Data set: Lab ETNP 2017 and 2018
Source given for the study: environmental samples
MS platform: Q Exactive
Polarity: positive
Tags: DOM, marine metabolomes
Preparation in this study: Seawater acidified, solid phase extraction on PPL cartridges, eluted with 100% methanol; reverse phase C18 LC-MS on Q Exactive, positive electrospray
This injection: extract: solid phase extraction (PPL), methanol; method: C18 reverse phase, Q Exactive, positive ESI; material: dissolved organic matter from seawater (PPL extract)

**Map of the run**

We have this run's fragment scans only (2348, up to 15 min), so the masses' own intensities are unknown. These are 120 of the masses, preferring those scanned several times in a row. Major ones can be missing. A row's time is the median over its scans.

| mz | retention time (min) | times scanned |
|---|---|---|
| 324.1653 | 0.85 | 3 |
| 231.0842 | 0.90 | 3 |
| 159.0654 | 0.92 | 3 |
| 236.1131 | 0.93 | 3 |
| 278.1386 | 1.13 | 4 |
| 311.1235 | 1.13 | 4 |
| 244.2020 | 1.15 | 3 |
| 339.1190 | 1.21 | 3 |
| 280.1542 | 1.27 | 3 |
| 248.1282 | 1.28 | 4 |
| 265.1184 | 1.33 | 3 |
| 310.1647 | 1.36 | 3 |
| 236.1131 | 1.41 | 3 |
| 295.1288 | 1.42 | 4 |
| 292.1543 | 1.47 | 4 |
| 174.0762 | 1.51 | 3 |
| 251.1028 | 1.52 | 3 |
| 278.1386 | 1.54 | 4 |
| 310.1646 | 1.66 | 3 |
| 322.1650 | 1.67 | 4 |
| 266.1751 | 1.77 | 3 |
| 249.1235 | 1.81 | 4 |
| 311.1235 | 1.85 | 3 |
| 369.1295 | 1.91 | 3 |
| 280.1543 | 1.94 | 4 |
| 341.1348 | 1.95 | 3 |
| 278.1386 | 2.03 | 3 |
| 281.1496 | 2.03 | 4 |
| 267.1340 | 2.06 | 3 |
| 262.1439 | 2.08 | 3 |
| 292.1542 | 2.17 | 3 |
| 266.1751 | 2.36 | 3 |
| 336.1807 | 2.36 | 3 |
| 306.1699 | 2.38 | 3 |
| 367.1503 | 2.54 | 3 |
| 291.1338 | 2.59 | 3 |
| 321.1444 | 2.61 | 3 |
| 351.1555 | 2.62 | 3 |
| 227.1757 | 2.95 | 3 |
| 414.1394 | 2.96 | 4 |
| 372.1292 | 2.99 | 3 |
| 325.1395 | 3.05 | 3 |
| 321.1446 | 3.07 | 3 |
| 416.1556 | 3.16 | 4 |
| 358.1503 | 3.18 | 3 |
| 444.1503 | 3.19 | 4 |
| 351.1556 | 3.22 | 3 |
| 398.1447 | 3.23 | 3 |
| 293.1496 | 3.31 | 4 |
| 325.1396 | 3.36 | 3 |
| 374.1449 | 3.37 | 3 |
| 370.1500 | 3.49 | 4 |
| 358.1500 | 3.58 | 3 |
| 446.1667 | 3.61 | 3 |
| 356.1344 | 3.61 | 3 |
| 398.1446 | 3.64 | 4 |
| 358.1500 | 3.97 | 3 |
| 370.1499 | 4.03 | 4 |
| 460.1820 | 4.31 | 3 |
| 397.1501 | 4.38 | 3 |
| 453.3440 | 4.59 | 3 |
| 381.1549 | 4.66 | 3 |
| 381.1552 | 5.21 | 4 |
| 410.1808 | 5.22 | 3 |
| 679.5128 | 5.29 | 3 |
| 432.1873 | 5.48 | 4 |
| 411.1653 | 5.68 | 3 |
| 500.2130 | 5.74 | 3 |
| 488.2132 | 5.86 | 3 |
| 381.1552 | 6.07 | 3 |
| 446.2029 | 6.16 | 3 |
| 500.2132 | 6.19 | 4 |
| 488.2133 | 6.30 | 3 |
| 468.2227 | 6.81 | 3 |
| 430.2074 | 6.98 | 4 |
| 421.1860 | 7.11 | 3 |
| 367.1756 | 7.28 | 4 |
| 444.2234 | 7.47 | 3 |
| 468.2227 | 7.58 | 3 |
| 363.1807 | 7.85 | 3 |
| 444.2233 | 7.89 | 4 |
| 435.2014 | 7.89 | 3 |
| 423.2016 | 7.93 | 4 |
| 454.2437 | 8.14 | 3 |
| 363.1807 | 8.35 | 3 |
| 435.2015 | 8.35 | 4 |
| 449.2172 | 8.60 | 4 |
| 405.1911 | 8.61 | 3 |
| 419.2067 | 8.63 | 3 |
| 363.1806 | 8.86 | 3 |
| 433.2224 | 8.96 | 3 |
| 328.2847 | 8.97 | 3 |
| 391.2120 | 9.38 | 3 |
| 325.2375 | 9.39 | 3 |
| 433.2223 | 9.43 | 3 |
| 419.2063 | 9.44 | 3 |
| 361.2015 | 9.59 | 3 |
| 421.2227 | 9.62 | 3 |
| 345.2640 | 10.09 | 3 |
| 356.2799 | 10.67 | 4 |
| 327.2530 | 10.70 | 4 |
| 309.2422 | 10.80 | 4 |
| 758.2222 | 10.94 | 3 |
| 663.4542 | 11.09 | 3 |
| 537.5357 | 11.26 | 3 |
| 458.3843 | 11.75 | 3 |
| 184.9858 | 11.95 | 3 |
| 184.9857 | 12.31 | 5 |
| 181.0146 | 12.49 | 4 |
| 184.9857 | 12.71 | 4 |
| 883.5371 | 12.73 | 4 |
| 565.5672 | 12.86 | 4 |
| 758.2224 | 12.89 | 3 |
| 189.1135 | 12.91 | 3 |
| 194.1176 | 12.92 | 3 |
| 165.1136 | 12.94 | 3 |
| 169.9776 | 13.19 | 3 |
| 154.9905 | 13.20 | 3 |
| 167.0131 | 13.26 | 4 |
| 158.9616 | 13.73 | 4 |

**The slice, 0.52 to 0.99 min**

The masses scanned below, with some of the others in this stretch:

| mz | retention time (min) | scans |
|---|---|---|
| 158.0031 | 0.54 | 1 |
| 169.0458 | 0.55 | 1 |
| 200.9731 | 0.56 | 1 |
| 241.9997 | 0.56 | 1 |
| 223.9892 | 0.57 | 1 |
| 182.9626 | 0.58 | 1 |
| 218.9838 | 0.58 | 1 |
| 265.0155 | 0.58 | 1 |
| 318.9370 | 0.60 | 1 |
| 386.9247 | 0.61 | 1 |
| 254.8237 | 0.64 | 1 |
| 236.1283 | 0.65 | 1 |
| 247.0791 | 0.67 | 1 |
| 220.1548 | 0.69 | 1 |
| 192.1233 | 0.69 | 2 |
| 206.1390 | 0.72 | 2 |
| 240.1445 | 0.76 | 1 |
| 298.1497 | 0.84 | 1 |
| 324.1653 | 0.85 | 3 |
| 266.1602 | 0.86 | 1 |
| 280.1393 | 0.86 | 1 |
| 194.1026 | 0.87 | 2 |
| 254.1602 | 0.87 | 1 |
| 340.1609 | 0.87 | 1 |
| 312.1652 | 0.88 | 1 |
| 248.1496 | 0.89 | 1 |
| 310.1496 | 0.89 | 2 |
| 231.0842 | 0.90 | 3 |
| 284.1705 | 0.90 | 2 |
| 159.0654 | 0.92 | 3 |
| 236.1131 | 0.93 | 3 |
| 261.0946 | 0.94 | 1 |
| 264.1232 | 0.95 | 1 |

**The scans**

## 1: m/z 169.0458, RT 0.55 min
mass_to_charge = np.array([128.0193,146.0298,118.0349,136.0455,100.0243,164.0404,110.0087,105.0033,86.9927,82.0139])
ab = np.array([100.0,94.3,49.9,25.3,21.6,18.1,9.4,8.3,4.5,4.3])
Probably not a sample metabolite as such: magnesium adduct ion, MgC5H9N2O3+.

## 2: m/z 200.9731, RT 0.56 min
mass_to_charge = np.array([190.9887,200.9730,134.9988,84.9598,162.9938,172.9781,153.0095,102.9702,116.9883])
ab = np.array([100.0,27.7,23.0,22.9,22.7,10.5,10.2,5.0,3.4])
Probably not a sample metabolite as such: calcium adduct ion, CaC8H3NO3+.

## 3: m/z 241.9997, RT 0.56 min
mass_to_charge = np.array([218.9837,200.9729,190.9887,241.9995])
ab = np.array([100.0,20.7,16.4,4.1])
Reads as inorganic or metal-containing ion.

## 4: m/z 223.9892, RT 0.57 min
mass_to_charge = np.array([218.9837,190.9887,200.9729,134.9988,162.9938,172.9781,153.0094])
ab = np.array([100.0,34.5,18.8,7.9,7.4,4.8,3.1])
Reads as metal adduct ion.

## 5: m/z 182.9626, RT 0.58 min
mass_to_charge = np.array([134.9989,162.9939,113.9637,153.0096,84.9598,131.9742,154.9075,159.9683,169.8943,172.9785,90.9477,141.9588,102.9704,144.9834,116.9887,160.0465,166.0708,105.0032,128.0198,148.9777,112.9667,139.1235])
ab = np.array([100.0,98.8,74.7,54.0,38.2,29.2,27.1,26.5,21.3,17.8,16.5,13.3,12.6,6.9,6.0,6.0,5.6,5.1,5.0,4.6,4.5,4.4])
Reads as inorganic or metal-containing ion. A better scan would help confirm this.

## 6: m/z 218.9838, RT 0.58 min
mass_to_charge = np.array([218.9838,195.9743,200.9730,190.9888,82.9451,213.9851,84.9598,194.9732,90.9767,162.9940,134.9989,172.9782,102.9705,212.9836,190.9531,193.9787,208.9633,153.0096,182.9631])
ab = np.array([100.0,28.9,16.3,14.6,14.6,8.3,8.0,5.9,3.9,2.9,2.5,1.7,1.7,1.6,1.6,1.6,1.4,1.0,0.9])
Reads as inorganic or metal-containing ion.

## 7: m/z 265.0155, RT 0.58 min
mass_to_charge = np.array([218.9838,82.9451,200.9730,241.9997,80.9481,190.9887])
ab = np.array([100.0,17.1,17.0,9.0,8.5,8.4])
Reads as inorganic or metal-containing ion.

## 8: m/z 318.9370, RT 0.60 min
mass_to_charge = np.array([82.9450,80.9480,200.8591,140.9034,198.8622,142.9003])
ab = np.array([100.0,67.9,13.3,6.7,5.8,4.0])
Reads as inorganic or metal-containing ion.

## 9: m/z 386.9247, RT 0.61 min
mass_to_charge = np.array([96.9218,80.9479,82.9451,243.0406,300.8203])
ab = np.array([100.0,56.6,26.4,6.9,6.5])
Reads as inorganic or metal-containing ion.

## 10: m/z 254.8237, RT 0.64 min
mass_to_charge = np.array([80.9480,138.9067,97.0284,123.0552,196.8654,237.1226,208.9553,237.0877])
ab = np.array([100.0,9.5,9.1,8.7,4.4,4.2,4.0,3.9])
Reads as inorganic or metal-containing ion.

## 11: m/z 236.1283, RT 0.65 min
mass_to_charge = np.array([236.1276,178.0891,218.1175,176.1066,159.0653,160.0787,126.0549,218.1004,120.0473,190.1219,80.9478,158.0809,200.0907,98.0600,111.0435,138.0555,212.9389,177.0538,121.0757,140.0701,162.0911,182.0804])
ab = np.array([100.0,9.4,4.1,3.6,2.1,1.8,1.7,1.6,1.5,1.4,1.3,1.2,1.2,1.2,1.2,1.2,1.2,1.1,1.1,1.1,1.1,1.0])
Composition C13H18NO3+; not identified further.

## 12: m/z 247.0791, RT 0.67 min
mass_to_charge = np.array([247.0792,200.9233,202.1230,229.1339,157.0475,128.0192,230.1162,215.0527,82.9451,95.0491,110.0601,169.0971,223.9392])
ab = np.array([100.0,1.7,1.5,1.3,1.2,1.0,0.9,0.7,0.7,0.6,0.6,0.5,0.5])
Ion formula probably C8H16NaO7+. A better scan would help confirm this.

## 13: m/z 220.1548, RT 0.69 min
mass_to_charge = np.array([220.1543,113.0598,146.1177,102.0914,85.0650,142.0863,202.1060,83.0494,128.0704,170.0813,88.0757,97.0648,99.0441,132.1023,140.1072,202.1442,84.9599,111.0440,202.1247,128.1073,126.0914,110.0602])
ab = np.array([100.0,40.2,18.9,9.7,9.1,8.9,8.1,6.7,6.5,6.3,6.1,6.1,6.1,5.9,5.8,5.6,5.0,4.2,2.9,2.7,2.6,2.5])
Likely formula C10H21NO4 ([M+H]+, ion C10H22NO4+).
Peak formulas, by exact mass:
- m/z 220.1543 C10H22NO4+ (precursor)
- m/z 202.1442 C10H20NO3+ (H2O lost)
- m/z 146.1177 C7H16NO2+ (C3H6O2 lost)
- m/z 142.0863 C7H12NO2+
- m/z 140.1072 C8H14NO+
- m/z 132.1023 C6H14NO2+ (C4H8O2 lost)
- m/z 128.1073 C7H14NO+ (C3H8O3 lost)
- m/z 126.0914 C7H12NO+
- m/z 113.0598 C6H9O2+
- m/z 111.0440 C6H7O2+
- m/z 110.0602 C6H8NO+
- m/z 102.0914 C5H12NO+
- m/z 99.0441 C5H7O2+
- m/z 97.0648 C6H9O+
- m/z 88.0757 C4H10NO+
- m/z 85.0650 C5H9O+
- m/z 83.0494 C5H7O+

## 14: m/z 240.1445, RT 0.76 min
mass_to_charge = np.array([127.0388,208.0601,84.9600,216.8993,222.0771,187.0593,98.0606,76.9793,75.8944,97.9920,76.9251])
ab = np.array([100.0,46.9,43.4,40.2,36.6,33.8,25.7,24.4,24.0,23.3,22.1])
Ion formula probably C9H22NO6+. This ion alone may not settle the call.

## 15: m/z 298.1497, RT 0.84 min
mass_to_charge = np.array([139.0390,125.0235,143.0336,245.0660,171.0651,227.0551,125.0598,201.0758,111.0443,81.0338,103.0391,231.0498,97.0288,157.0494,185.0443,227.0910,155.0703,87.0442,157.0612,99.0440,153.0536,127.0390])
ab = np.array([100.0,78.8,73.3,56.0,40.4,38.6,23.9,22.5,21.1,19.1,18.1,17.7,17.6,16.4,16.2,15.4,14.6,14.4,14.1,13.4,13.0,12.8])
Likely formula C11H20O8 ([M+NH4]+, ion C11H24NO8+). A better scan would help confirm this.
Peak formulas, by exact mass:
- m/z 227.0910 C11H15O5+
- m/z 201.0758 C9H13O5+
- m/z 185.0443 C8H9O5+
- m/z 171.0651 C8H11O4+
- m/z 157.0494 C7H9O4+
- m/z 155.0703 C8H11O3+
- m/z 143.0336 C6H7O4+
- m/z 139.0390 C7H7O3+
- m/z 127.0390 C6H7O3+
- m/z 125.0598 C7H9O2+
- m/z 125.0235 C6H5O3+
- m/z 111.0443 C6H7O2+
- m/z 103.0391 C4H7O3+
- m/z 99.0440 C5H7O2+
- m/z 97.0288 C5H5O2+
- m/z 87.0442 C4H7O2+
- m/z 81.0338 C5H5O+

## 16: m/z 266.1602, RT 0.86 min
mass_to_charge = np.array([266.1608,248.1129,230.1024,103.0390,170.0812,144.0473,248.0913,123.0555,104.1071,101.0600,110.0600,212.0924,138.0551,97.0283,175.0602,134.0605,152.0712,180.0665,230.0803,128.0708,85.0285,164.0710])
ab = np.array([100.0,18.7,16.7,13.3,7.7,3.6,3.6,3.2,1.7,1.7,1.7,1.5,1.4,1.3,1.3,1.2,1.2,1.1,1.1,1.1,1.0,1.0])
Ion formula probably C11H24NO6+.

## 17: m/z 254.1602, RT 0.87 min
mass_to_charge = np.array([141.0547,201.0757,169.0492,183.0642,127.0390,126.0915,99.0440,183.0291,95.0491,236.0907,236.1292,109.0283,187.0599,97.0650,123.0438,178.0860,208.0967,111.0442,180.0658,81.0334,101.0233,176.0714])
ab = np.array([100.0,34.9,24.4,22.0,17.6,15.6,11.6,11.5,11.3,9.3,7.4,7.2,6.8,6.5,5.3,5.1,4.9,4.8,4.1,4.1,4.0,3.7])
Unknown.

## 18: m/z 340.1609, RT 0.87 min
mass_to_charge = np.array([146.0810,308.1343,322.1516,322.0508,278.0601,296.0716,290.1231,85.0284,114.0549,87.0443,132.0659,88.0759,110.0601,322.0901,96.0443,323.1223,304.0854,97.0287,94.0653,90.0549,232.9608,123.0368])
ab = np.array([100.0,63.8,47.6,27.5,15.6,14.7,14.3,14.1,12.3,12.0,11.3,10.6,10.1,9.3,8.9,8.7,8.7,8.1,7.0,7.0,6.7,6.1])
Tentatively Camiglibose, COC1OC(CN2CC(O)C(O)C(O)C2CO)C(O)C(O)C1O or a related isomer (C13H25NO9, [M+H]+). Class: Organooxygen compounds.
Possible structures for C13H25NO9 [M+H]+ (probability):
- Camiglibose, COC1OC(CN2CC(O)C(O)C(O)C2CO)C(O)C(O)C1O, p=39%
- COC1OC(CON2CC(O)C(O)C(CO)C2)C(O)C(O)C1O, p=5%
- OCC1NC(CC2OC(CO)C(O)C(O)C2O)C(O)C(O)C1O, p=4%
- none of these, p=52%
Peak formulas, by exact mass:
- m/z 308.1343 C12H22NO8+ (CH4O lost)
- m/z 290.1231 C12H20NO7+
- m/z 146.0810 C6H12NO3+
- m/z 132.0659 C5H10NO3+
- m/z 114.0549 C5H8NO2+
- m/z 110.0601 C6H8NO+
- m/z 97.0287 C5H5O2+
- m/z 96.0443 C5H6NO+
- m/z 94.0653 C6H8N+
- m/z 90.0549 C3H8NO2+
- m/z 88.0759 C4H10NO+
- m/z 87.0443 C4H7O2+
- m/z 85.0284 C4H5O2+

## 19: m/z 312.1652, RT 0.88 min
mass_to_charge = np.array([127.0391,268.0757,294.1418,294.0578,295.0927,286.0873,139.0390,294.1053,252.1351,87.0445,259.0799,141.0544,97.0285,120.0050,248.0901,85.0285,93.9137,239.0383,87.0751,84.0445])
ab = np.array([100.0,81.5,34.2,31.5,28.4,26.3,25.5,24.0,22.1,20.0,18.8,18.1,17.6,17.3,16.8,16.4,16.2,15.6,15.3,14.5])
Ion formula probably C12H26NO8+. This ion alone may not settle the call.

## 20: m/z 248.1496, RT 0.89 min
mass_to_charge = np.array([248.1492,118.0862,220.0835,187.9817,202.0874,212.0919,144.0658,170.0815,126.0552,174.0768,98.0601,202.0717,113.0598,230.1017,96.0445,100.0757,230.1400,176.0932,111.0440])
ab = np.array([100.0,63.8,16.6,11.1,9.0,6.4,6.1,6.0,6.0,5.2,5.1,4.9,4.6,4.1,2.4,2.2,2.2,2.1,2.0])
Likely formula C11H21NO5 ([M+H]+, ion C11H22NO5+). Class: Carboxylic acids and derivatives. A better scan would help confirm this.
Peak formulas, by exact mass:
- m/z 248.1492 C11H22NO5+ (precursor)
- m/z 174.0768 C7H12NO4+ (C4H10O lost)
- m/z 170.0815 C8H12NO3+
- m/z 144.0658 C6H10NO3+
- m/z 126.0552 C6H8NO2+
- m/z 118.0862 C5H12NO2+
- m/z 113.0598 C6H9O2+
- m/z 98.0601 C5H8NO+

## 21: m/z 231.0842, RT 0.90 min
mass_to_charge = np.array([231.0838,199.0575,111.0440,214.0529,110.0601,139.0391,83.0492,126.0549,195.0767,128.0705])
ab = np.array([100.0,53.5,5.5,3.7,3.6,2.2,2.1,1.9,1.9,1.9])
Likely formula C8H16O6 ([M+Na]+, ion C8H16NaO6+).
Peak formulas, by exact mass:
- m/z 231.0838 C8H16NaO6+ (precursor)
- m/z 199.0575 C7H12NaO5+ (CH4O lost)
- m/z 139.0391 C7H7O3+
- m/z 111.0440 C6H7O2+

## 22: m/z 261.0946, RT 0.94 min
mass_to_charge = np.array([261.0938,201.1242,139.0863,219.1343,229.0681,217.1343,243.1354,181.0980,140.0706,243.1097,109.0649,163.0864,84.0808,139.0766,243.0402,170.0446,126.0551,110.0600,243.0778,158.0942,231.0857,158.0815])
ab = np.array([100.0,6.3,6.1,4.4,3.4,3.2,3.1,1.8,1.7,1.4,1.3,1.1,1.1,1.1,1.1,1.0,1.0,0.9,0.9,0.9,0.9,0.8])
Mass differences fit CH4O to 229.0681. By mass alone: 158.0815 C7H12NO3+, 140.0706 C7H10NO2+, 126.0551 C6H8NO2+, 110.0600 C6H8NO+, 109.0649 C7H9O+, 84.0808 C5H10N+. Commonly read as 84.0808 (lysine or pipecolate immonium), though other structures fit.

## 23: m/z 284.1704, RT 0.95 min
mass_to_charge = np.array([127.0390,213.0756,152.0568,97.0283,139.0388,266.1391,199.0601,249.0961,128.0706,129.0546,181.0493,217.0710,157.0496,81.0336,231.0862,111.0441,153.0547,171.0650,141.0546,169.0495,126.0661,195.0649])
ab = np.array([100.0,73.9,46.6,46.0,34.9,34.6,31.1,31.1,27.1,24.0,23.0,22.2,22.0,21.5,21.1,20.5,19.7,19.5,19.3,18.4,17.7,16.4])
By mass alone: 126.0661 C5H8N3O+, 81.0336 C5H5O+.

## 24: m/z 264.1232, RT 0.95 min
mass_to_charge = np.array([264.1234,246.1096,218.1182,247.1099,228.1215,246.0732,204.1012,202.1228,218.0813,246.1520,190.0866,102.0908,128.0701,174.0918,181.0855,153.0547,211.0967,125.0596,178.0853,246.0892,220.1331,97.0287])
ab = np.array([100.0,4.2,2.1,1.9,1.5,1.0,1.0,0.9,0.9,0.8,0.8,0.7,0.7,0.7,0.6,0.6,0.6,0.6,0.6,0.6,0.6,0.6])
Ion formula probably C14H18NO4+.
Peak formulas, by exact mass:
- m/z 264.1234 C14H18NO4+ (precursor)
- m/z 246.0892 C14H14O4+•
- m/z 220.1331 C13H18NO2+ (CO2 lost)
- m/z 218.1182 C13H16NO2+ (CH2O2 lost)
- m/z 218.0813 C12H12NO3+ (C2H6O lost)
- m/z 211.0967 C11H15O4+ (C3H3N lost)
- m/z 204.1012 C12H14NO2+ (C2H4O2 lost)
- m/z 202.1228 C13H16NO+ (CH2O3 lost)
- m/z 190.0866 C11H12NO2+ (C3H6O2 lost)
- m/z 181.0855 C10H13O3+ (C4H5NO lost)
- m/z 174.0918 C11H12NO+ (C3H6O3 lost)
- m/z 153.0547 C8H9O3+
- m/z 128.0701 C6H10NO2+
- m/z 125.0596 C7H9O2+
- m/z 102.0908 C5H12NO+
- m/z 97.0287 C5H5O2+

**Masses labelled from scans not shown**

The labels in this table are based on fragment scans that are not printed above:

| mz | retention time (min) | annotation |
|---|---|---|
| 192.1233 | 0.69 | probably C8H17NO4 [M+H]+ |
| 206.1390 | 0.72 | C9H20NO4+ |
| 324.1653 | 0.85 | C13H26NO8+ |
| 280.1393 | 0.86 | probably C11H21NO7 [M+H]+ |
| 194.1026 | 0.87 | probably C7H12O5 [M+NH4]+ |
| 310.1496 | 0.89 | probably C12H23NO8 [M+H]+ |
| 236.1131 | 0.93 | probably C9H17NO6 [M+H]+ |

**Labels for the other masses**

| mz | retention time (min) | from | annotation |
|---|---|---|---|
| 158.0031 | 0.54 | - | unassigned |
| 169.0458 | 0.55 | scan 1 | probably a magnesium adduct ion |
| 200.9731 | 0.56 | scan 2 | probably a calcium adduct ion |
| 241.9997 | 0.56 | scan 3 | probably an inorganic or metal-containing ion |
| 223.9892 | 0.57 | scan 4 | probably a metal adduct ion |
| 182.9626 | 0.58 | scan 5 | probably an inorganic or metal-containing ion |
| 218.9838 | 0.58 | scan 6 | probably an inorganic or metal-containing ion |
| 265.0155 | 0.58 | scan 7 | probably an inorganic or metal-containing ion |
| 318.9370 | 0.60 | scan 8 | probably an inorganic or metal-containing ion |
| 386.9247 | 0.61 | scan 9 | probably an inorganic or metal-containing ion |
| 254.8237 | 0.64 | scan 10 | probably an inorganic or metal-containing ion |
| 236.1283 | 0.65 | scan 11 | probably C13H18NO3+ |
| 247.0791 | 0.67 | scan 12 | tentatively C8H16NaO7+ |
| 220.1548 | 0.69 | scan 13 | probably C10H21NO4 [M+H]+ |
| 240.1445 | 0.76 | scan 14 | tentatively C9H22NO6+ |
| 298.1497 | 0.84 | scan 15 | probably C11H20O8 [M+NH4]+ |
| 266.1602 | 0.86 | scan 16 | tentatively C11H24NO6+ |
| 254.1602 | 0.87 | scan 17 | unassigned |
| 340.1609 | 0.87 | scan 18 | tentatively Camiglibose or an isomer, C13H25NO9 [M+H]+ |
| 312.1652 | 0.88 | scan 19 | tentatively C12H26NO8+ |
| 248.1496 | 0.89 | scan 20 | probably C11H21NO5 [M+H]+ |
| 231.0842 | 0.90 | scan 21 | probably C8H16O6 [M+Na]+ |
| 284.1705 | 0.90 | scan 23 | unassigned |
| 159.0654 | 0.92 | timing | probably [M+H-H2O]+ of the molecule that gives 194.1026 (C7H12O5) |
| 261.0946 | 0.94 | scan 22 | unassigned |
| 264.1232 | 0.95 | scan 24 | tentatively C14H18NO4+ |

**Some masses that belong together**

- At 0.87 min, 2 masses probably come from one molecule, C7H12O5: 194.1026 [M+NH4]+ and 159.0654 [M+H-H2O]+.